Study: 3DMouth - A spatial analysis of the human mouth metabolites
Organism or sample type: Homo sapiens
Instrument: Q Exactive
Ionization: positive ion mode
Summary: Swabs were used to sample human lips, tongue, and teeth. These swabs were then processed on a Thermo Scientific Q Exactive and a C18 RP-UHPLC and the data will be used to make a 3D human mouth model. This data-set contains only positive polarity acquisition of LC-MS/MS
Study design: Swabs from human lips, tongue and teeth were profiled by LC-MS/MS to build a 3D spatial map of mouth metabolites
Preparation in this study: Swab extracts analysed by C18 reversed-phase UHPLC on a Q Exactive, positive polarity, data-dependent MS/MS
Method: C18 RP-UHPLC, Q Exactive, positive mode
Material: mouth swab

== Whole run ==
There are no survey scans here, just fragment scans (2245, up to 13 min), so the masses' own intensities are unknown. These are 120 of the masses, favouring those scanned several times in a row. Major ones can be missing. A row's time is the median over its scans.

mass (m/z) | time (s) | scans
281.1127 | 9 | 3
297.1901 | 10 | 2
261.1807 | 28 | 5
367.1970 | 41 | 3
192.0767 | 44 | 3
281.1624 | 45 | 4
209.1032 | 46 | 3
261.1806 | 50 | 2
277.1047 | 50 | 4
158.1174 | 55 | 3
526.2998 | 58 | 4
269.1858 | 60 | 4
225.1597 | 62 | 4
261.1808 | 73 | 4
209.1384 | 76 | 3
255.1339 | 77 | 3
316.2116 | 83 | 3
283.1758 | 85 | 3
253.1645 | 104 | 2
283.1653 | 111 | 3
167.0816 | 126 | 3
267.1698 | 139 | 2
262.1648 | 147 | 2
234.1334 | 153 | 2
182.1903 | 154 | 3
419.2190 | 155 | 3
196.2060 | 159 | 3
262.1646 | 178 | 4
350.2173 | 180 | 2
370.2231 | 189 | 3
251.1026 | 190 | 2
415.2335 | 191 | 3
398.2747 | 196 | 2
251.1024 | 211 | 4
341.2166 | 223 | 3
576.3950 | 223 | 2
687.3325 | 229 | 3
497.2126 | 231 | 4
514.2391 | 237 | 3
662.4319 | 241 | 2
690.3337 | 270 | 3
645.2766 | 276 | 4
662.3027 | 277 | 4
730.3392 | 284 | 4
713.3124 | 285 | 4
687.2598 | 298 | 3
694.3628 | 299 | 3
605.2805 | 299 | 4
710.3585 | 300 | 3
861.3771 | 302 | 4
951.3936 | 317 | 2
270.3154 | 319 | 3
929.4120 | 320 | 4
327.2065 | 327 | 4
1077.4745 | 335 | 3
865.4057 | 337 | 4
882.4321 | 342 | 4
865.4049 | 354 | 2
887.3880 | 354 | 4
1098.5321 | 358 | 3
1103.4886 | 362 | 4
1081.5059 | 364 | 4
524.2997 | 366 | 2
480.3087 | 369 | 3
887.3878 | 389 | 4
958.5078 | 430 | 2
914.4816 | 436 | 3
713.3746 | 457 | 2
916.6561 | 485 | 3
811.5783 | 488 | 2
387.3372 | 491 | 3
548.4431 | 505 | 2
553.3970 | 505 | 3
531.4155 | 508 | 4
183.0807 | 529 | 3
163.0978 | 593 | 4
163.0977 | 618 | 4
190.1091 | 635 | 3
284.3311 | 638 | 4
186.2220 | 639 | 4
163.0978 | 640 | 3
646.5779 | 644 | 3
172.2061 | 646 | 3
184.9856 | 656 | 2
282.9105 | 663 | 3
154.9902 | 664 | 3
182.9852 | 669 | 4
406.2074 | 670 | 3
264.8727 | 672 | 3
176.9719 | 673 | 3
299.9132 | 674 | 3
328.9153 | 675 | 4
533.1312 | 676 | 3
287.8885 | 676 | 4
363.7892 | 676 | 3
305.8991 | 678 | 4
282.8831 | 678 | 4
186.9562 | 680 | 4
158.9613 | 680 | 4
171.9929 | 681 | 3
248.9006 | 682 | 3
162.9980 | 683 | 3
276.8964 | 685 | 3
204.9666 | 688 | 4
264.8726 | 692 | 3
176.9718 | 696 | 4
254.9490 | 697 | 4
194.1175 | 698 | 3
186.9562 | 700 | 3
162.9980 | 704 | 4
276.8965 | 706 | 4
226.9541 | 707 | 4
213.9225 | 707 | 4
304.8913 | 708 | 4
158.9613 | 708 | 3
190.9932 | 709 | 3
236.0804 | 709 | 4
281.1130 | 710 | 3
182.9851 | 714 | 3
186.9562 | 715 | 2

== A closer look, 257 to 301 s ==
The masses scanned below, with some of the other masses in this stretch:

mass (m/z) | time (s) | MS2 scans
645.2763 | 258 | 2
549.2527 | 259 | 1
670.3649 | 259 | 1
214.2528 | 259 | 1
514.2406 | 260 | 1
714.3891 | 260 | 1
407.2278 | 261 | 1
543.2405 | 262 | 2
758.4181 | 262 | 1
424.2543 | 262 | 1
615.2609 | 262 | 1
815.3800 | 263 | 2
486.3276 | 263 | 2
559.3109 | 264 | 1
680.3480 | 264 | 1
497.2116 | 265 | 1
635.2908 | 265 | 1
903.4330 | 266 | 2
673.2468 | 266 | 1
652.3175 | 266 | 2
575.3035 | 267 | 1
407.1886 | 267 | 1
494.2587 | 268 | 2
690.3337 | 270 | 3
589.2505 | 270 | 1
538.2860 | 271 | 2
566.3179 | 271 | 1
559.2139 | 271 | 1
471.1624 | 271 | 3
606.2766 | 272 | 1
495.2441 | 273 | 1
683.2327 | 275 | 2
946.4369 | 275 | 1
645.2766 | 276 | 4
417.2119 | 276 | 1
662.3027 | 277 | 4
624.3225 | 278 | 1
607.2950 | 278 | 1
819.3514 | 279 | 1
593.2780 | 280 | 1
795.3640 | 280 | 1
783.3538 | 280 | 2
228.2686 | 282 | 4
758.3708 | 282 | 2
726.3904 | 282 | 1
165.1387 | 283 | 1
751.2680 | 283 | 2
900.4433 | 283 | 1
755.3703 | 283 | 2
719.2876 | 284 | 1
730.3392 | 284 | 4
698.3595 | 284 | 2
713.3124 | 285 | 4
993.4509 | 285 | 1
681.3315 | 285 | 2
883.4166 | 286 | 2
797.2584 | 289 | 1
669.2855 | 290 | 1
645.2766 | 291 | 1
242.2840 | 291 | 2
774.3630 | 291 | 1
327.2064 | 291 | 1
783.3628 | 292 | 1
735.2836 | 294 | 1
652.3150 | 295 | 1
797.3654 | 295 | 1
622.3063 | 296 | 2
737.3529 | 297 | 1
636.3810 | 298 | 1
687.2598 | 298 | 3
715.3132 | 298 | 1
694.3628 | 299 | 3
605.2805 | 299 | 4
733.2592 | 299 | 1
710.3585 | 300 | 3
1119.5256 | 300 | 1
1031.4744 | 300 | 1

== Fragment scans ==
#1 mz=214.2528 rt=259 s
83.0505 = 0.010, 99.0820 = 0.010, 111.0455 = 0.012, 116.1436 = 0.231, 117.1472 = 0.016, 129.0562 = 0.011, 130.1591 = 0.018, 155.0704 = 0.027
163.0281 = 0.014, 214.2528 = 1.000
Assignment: Ion formula probably C14H32N+. This scan alone may not settle the call. (p = 0.83).
Peaks: 116.1436 C7H18N+; 130.1591 C8H20N+; 214.2528 C14H32N+ precursor

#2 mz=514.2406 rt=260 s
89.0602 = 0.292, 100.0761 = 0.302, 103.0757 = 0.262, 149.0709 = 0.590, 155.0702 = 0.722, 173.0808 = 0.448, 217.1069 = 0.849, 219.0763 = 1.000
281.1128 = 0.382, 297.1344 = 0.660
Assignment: Low-mass fragments fit 103.0757 C5H11O2+, 100.0761 C5H10NO+, 89.0602 C4H9O2+. Commonly read as 89.0602 (polyethylene glycol unit), though other structures fit. Tentative formulas, best first: C23H36N3O10+ 0.45. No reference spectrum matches.

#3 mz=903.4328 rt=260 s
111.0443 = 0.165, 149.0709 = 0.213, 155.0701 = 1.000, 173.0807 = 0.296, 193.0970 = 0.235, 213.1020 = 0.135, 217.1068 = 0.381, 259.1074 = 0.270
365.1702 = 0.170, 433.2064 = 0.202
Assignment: Low-mass fragments fit 111.0443 C6H7O2+. No confident formula. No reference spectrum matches.

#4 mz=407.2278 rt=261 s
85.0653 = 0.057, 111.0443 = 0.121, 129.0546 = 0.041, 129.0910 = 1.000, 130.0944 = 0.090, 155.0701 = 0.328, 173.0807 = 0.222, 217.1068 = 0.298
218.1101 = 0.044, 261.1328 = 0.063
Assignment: C19H35O9+; most likely C19H34O9 as [M+H]+. No structure assigned. (p = 0.94).
Peaks: 85.0653 C5H9O+; 111.0443 C6H7O2+; 129.0546 C6H9O3+; 129.0910 C7H13O2+; 217.1068 C10H17O5+; 261.1328 C12H21O6+

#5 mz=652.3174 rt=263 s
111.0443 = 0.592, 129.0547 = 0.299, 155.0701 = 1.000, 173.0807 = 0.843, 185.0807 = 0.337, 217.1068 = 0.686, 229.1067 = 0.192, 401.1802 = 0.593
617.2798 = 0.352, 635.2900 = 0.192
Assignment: C29H50NO15+; most likely C29H46O15 as [M+NH4]+. No structure assigned. (p = 0.94).
Peaks: 111.0443 C6H7O2+; 129.0547 C6H9O3+; 185.0807 C9H13O4+; 217.1068 C10H17O5+; 229.1067 C11H17O5+; 401.1802 C19H29O9+; 617.2798 C29H45O14+; 635.2900 C29H47O15+

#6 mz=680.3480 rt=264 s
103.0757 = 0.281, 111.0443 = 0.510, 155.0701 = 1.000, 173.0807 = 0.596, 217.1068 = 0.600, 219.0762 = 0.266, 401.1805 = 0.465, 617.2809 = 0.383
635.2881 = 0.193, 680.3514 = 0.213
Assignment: Low-mass fragments fit 111.0443 C6H7O2+, 103.0757 C5H11O2+. No confident formula. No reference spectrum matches.

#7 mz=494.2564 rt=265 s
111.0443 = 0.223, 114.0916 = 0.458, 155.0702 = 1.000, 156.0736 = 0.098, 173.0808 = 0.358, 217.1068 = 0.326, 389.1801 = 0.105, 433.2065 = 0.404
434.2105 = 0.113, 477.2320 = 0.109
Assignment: The ion is C22H40NO11+. (p = 0.99).
Peaks: 111.0443 C6H7O2+; 217.1068 C10H17O5+; 389.1801 C18H29O9+; 433.2065 C20H33O10+

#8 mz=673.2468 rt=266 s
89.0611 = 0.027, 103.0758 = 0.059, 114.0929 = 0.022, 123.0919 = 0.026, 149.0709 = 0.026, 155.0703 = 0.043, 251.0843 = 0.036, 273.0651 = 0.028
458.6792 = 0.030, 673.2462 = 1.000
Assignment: Comes out with scan 5, and the two masses fit one molecule, C29H46O15, as [M+NH4]+ there and [M+K]+ here. That would make the ion C29H46KO15+.

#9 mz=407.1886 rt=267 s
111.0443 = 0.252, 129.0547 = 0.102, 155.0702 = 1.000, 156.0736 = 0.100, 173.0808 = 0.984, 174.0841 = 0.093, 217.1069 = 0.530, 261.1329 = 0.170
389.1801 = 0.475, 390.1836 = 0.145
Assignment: C18H31O10+; most likely C18H30O10 as [M+H]+. No structure assigned. (p = 0.99).
Peaks: 111.0443 C6H7O2+; 129.0547 C6H9O3+; 217.1069 C10H17O5+; 261.1329 C12H21O6+; 389.1801 C18H29O9+

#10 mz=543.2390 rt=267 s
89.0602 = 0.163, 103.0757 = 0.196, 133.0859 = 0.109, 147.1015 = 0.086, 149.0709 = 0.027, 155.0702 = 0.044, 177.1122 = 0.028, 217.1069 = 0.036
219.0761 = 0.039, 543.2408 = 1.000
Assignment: C24H40NaO12+; most likely C24H40O12 as [M+Na]+. No structure assigned. Another ion of the same compound would help confirm this. (p = 0.79).
Peaks: 89.0602 C4H9O2+; 103.0757 C5H11O2+; 133.0859 C6H13O3+; 147.1015 C7H15O3+; 177.1122 C8H17O4+; 217.1069 C10H17O5+; 543.2408 C24H40NaO12+ precursor

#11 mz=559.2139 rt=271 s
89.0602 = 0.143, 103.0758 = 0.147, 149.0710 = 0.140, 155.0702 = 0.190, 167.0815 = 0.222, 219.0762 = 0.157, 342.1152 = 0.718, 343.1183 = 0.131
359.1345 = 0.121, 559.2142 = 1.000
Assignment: Ion formula probably C24H40KO12+. Another ion of the same compound would help confirm this. (p = 0.54).
Peaks: 89.0602 C4H9O2+; 103.0758 C5H11O2+; 359.1345 C16H23O9+; 559.2142 C24H40KO12+ precursor

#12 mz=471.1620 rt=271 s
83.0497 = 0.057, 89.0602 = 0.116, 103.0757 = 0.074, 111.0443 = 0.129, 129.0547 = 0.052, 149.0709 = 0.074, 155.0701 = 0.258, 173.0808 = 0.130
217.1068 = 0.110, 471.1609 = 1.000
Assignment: Low-mass fragments fit 111.0443 C6H7O2+, 103.0757 C5H11O2+, 89.0602 C4H9O2+, 83.0497 C5H7O+. Commonly read as 89.0602 (polyethylene glycol unit), though other structures fit. Tentative formulas, best first: C20H27N2O11+ 0.17. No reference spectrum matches.

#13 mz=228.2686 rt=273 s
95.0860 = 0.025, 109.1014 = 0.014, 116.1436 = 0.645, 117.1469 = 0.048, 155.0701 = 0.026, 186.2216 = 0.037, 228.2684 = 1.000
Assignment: The ion is C15H34N+. (p = 0.98). Likely class: Organonitrogen compounds.
Peaks: 116.1436 C7H18N+; 186.2216 C12H28N+; 228.2684 C15H34N+ precursor

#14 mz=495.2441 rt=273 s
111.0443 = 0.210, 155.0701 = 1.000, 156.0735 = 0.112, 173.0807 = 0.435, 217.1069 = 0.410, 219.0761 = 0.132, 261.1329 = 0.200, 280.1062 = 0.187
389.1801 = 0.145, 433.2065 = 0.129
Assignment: Ion formula probably C22H39O12+. Another ion of the same compound would help confirm this. (p = 0.63).
Peaks: 111.0443 C6H7O2+; 217.1069 C10H17O5+; 261.1329 C12H21O6+; 389.1801 C18H29O9+; 433.2065 C20H33O10+

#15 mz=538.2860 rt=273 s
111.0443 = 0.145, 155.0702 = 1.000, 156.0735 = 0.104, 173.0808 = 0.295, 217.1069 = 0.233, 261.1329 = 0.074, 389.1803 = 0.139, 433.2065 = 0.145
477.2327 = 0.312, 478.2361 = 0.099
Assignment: C24H44NO12+; most likely C24H40O12 as [M+NH4]+. No structure assigned. (p = 0.90).
Peaks: 111.0443 C6H7O2+; 217.1069 C10H17O5+; 261.1329 C12H21O6+; 389.1803 C18H29O9+; 433.2065 C20H33O10+; 477.2327 C22H37O11+

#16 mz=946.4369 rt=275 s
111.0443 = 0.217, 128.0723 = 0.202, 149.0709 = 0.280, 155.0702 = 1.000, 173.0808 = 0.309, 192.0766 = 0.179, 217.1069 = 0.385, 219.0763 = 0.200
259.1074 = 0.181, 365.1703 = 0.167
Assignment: Low-mass fragments fit 111.0443 C6H7O2+. No confident formula. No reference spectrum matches.

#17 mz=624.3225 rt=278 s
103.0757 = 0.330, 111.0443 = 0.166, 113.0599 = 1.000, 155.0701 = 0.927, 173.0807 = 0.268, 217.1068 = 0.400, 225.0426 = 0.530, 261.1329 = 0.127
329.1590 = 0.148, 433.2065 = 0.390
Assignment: Low-mass fragments fit 113.0599 C6H9O2+, 111.0443 C6H7O2+, 103.0757 C5H11O2+. No confident formula. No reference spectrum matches.

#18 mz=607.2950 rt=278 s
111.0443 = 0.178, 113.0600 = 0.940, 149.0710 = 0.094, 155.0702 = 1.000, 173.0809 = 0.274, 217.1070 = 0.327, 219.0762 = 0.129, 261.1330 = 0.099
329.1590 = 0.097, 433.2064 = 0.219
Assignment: Low-mass fragments fit 113.0600 C6H9O2+, 111.0443 C6H7O2+. No confident formula. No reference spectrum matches.

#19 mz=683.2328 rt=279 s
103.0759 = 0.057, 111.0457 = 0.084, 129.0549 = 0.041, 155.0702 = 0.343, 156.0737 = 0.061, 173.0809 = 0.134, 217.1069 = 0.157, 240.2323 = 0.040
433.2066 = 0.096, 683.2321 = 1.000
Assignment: Low-mass fragments fit 129.0549 C6H9O3+, 103.0759 C5H11O2+. No confident formula. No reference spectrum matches.

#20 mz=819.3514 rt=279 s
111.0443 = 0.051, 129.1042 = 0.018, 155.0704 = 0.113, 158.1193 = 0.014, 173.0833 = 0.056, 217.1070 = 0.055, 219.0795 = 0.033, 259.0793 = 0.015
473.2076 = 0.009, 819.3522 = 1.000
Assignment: Low-mass fragments fit 111.0443 C6H7O2+. No confident formula. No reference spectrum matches.

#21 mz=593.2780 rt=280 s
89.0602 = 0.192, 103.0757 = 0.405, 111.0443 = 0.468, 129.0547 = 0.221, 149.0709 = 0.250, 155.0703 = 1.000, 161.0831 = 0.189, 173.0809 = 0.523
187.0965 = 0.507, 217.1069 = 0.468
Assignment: Low-mass fragments fit 111.0443 C6H7O2+, 103.0757 C5H11O2+, 89.0602 C4H9O2+. Commonly read as 89.0602 (polyethylene glycol unit), though other structures fit. No confident formula. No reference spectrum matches.

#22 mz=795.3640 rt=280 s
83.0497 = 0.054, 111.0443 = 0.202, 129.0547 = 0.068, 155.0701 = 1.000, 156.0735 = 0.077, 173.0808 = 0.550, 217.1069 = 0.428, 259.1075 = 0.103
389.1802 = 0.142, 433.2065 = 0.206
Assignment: Low-mass fragments fit 111.0443 C6H7O2+, 83.0497 C5H7O+. No confident formula. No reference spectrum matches.

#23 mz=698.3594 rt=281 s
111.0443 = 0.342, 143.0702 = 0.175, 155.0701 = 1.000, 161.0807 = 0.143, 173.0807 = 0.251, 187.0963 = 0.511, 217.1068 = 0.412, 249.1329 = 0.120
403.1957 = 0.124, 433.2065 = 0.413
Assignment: C31H56NO16+; most likely C31H52O16 as [M+NH4]+. No structure assigned. (p = 0.92).
Peaks: 111.0443 C6H7O2+; 143.0702 C7H11O3+; 161.0807 C7H13O4+; 187.0963 C9H15O4+; 217.1068 C10H17O5+; 249.1329 C11H21O6+; 403.1957 C19H31O9+; 433.2065 C20H33O10+

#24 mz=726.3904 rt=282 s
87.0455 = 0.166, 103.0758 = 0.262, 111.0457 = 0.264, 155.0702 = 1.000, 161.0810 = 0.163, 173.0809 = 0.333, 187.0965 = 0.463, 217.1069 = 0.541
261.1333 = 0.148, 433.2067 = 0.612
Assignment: Formula only (level 4): C39H48FN9O4, [M+H]+.
Peaks: 103.0758 C5H11O2+; 111.0457 C3H8FO3+; 161.0810 C7H13O4+; 261.1333 C11H15N7O+•

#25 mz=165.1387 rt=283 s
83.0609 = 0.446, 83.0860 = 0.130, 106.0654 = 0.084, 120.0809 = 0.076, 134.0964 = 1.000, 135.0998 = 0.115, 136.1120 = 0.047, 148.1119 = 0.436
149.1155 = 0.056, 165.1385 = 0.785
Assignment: C10H17N2+; most likely C10H16N2 as [M+H]+. No structure assigned. (p = 0.98).
Ranked candidates for C10H16N2 [M+H]+: CNC=C(C#N)C1CCCCC1 (in silico): 0.06; 3-cyclohexyl-2-(methylamino)prop-2-enenitrile, CNC(C#N)=CC1CCCCC1: 0.04; not listed: 0.90
Peaks: 83.0609 C4H7N2+; 83.0860 C6H11+; 106.0654 C7H8N+; 120.0809 C8H10N+; 134.0964 C9H12N+; 136.1120 C9H14N+; 148.1119 C10H14N+; 165.1385 C10H17N2+ precursor

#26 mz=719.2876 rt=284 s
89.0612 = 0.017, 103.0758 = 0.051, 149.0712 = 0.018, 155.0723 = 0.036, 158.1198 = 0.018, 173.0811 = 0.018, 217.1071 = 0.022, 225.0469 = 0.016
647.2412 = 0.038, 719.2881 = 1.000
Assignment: Comes out with scan 23, and together they fit one molecule, C31H52O16, as [M+NH4]+ there and [M+K]+ here. That would make the ion C31H52KO16+.

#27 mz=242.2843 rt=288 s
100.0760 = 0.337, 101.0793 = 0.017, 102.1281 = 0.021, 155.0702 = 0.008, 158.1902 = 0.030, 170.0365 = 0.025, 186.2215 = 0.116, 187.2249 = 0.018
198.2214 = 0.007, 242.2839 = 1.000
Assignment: Ion formula probably C16H36N+.

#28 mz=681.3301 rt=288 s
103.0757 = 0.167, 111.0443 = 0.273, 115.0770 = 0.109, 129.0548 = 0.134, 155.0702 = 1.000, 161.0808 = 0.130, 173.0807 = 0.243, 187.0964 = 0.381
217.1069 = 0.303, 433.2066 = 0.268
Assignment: Comes out with scan 23, and the two masses fit one molecule, C31H52O16, as [M+NH4]+ there and [M+H]+ here. So this ion is probably C31H53O16+.
Peaks: 103.0757 C5H11O2+; 111.0443 C6H7O2+; 129.0548 C6H9O3+; 161.0808 C7H13O4+; 187.0964 C9H15O4+; 217.1069 C10H17O5+; 433.2066 C20H33O10+

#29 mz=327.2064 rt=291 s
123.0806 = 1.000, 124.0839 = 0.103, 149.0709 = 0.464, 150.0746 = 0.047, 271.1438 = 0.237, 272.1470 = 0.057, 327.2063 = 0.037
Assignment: C20H27N2O2+; most likely C20H26N2O2 as [M+H]+. No structure assigned. (p = 0.97).
Peaks: 123.0806 C8H11O+; 149.0709 C8H9N2O+; 271.1438 C16H19N2O2+; 327.2063 C20H27N2O2+ precursor

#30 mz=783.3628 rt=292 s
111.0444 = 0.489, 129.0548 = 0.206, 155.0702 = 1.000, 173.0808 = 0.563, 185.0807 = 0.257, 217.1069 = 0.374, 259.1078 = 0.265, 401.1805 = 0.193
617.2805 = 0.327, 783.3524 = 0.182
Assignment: Low-mass fragments fit 111.0444 C6H7O2+. No confident formula. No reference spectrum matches.

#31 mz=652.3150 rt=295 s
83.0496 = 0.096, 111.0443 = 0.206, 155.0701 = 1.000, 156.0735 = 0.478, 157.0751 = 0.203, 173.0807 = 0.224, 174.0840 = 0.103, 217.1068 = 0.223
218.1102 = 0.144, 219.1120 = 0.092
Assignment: Low-mass fragments fit 111.0443 C6H7O2+, 83.0496 C5H7O+. No confident formula. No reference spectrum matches.

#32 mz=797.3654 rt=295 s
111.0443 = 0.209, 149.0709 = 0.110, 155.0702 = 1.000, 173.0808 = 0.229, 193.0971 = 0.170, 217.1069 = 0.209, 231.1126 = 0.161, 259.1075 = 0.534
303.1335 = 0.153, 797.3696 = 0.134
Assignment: Low-mass fragments fit 111.0443 C6H7O2+. No confident formula. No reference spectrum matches.

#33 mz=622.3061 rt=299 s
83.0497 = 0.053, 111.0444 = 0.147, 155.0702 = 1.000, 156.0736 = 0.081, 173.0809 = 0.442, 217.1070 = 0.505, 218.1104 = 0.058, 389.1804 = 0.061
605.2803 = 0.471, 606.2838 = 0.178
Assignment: C28H48NO14+; most likely C28H44O14 as [M+NH4]+. No structure assigned. (p = 0.98). Likely class: Carboxylic acids and derivatives.
Peaks: 83.0497 C5H7O+; 111.0444 C6H7O2+; 217.1070 C10H17O5+; 389.1804 C18H29O9+; 605.2803 C28H45O14+

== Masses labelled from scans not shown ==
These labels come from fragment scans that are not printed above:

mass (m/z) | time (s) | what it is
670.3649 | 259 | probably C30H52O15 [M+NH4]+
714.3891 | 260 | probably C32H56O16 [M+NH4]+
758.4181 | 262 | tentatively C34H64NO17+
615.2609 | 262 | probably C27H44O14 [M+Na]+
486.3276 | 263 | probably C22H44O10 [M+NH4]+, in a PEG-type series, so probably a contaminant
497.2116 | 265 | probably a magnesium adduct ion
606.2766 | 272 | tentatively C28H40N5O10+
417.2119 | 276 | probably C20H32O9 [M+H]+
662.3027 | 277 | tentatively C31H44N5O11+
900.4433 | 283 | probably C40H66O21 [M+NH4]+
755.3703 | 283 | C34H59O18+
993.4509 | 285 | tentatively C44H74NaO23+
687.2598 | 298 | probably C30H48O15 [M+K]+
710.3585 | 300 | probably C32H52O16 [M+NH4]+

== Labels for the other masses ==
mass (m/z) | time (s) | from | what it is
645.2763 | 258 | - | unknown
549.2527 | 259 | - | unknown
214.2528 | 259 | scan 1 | tentatively C14H32N+
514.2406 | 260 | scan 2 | unknown
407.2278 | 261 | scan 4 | probably C19H34O9 [M+H]+
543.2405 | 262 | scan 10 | probably C24H40O12 [M+Na]+
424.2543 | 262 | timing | probably [M+NH4]+ of the molecule that gives 407.2278 (C19H34O9)
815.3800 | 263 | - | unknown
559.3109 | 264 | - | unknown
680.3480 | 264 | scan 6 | unknown
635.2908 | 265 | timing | probably [M+H]+ of the molecule that gives 652.3175 (C29H46O15)
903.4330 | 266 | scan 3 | unknown
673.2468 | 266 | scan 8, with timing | probably [M+K]+ of the molecule that gives 652.3175 (C29H46O15)
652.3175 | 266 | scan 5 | probably C29H46O15 [M+NH4]+
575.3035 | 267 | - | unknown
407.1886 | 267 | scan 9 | probably C18H30O10 [M+H]+
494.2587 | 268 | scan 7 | C22H40NO11+
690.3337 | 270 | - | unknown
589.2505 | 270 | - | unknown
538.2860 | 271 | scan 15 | probably C24H40O12 [M+NH4]+
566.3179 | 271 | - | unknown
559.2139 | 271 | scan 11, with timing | probably [M+K]+ of the molecule that gives 538.2860 (C24H40O12)
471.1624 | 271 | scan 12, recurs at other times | unknown (perhaps background, or a peak's tail)
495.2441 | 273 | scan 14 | tentatively C22H39O12+
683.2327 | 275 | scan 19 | unknown
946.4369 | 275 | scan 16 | unknown
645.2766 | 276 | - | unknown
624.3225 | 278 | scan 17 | unknown
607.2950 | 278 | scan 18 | unknown
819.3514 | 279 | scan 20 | unknown
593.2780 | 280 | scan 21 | unknown
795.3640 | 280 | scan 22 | unknown
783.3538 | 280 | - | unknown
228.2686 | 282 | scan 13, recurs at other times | C15H34N+ (perhaps background, or a peak's tail)
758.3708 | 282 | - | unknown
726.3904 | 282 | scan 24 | probably C39H48FN9O4 [M+H]+
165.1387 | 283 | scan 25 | probably C10H16N2 [M+H]+
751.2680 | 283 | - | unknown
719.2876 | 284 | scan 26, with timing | probably [M+K]+ of the molecule that gives 681.3315 (C31H52O16)
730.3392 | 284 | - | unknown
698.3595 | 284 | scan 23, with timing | probably [M+NH4]+ of the molecule that gives 681.3315 (C31H52O16)
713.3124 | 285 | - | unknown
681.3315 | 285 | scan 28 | probably C31H52O16 [M+H]+
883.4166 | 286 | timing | probably [M+H]+ of the molecule that gives 900.4433 (C40H66O21)
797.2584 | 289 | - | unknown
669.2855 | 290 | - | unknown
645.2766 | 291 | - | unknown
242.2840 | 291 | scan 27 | tentatively C16H36N+
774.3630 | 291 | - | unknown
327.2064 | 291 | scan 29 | probably C20H26N2O2 [M+H]+
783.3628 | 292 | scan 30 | unknown
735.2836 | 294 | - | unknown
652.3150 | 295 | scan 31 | unknown
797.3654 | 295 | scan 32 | unknown
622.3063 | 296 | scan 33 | probably C28H44O14 [M+NH4]+
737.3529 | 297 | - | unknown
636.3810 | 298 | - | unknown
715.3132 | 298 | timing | probably [M+Na]+ of the molecule that gives 710.3585 (C32H52O16)
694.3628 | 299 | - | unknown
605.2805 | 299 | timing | probably [M+H]+ of the molecule that gives 622.3063 (C28H44O14)
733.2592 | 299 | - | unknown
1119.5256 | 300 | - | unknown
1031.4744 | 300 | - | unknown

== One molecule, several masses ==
- At 261 s, 2 masses probably come from one molecule, C19H34O9: 407.2278 [M+H]+ and 424.2543 [M+NH4]+.
- At 266 s, 3 masses probably come from one molecule, C29H46O15: 652.3175 [M+NH4]+, 635.2908 [M+H]+ and 673.2468 [M+K]+.
- At 271 s, 2 masses probably come from one molecule, C24H40O12: 538.2860 [M+NH4]+ and 559.2139 [M+K]+.
- At 283 s, 2 masses probably come from one molecule, C40H66O21: 900.4433 [M+NH4]+ and 883.4166 [M+H]+.
- At 285 s, 3 masses probably come from one molecule, C31H52O16: 681.3315 [M+H]+, 698.3595 [M+NH4]+ and 719.2876 [M+K]+.
- At 296 s, 2 masses probably come from one molecule, C28H44O14: 622.3063 [M+NH4]+ and 605.2805 [M+H]+.
- At 300 s, 2 masses probably come from one molecule, C32H52O16: 710.3585 [M+NH4]+ and 715.3132 [M+Na]+.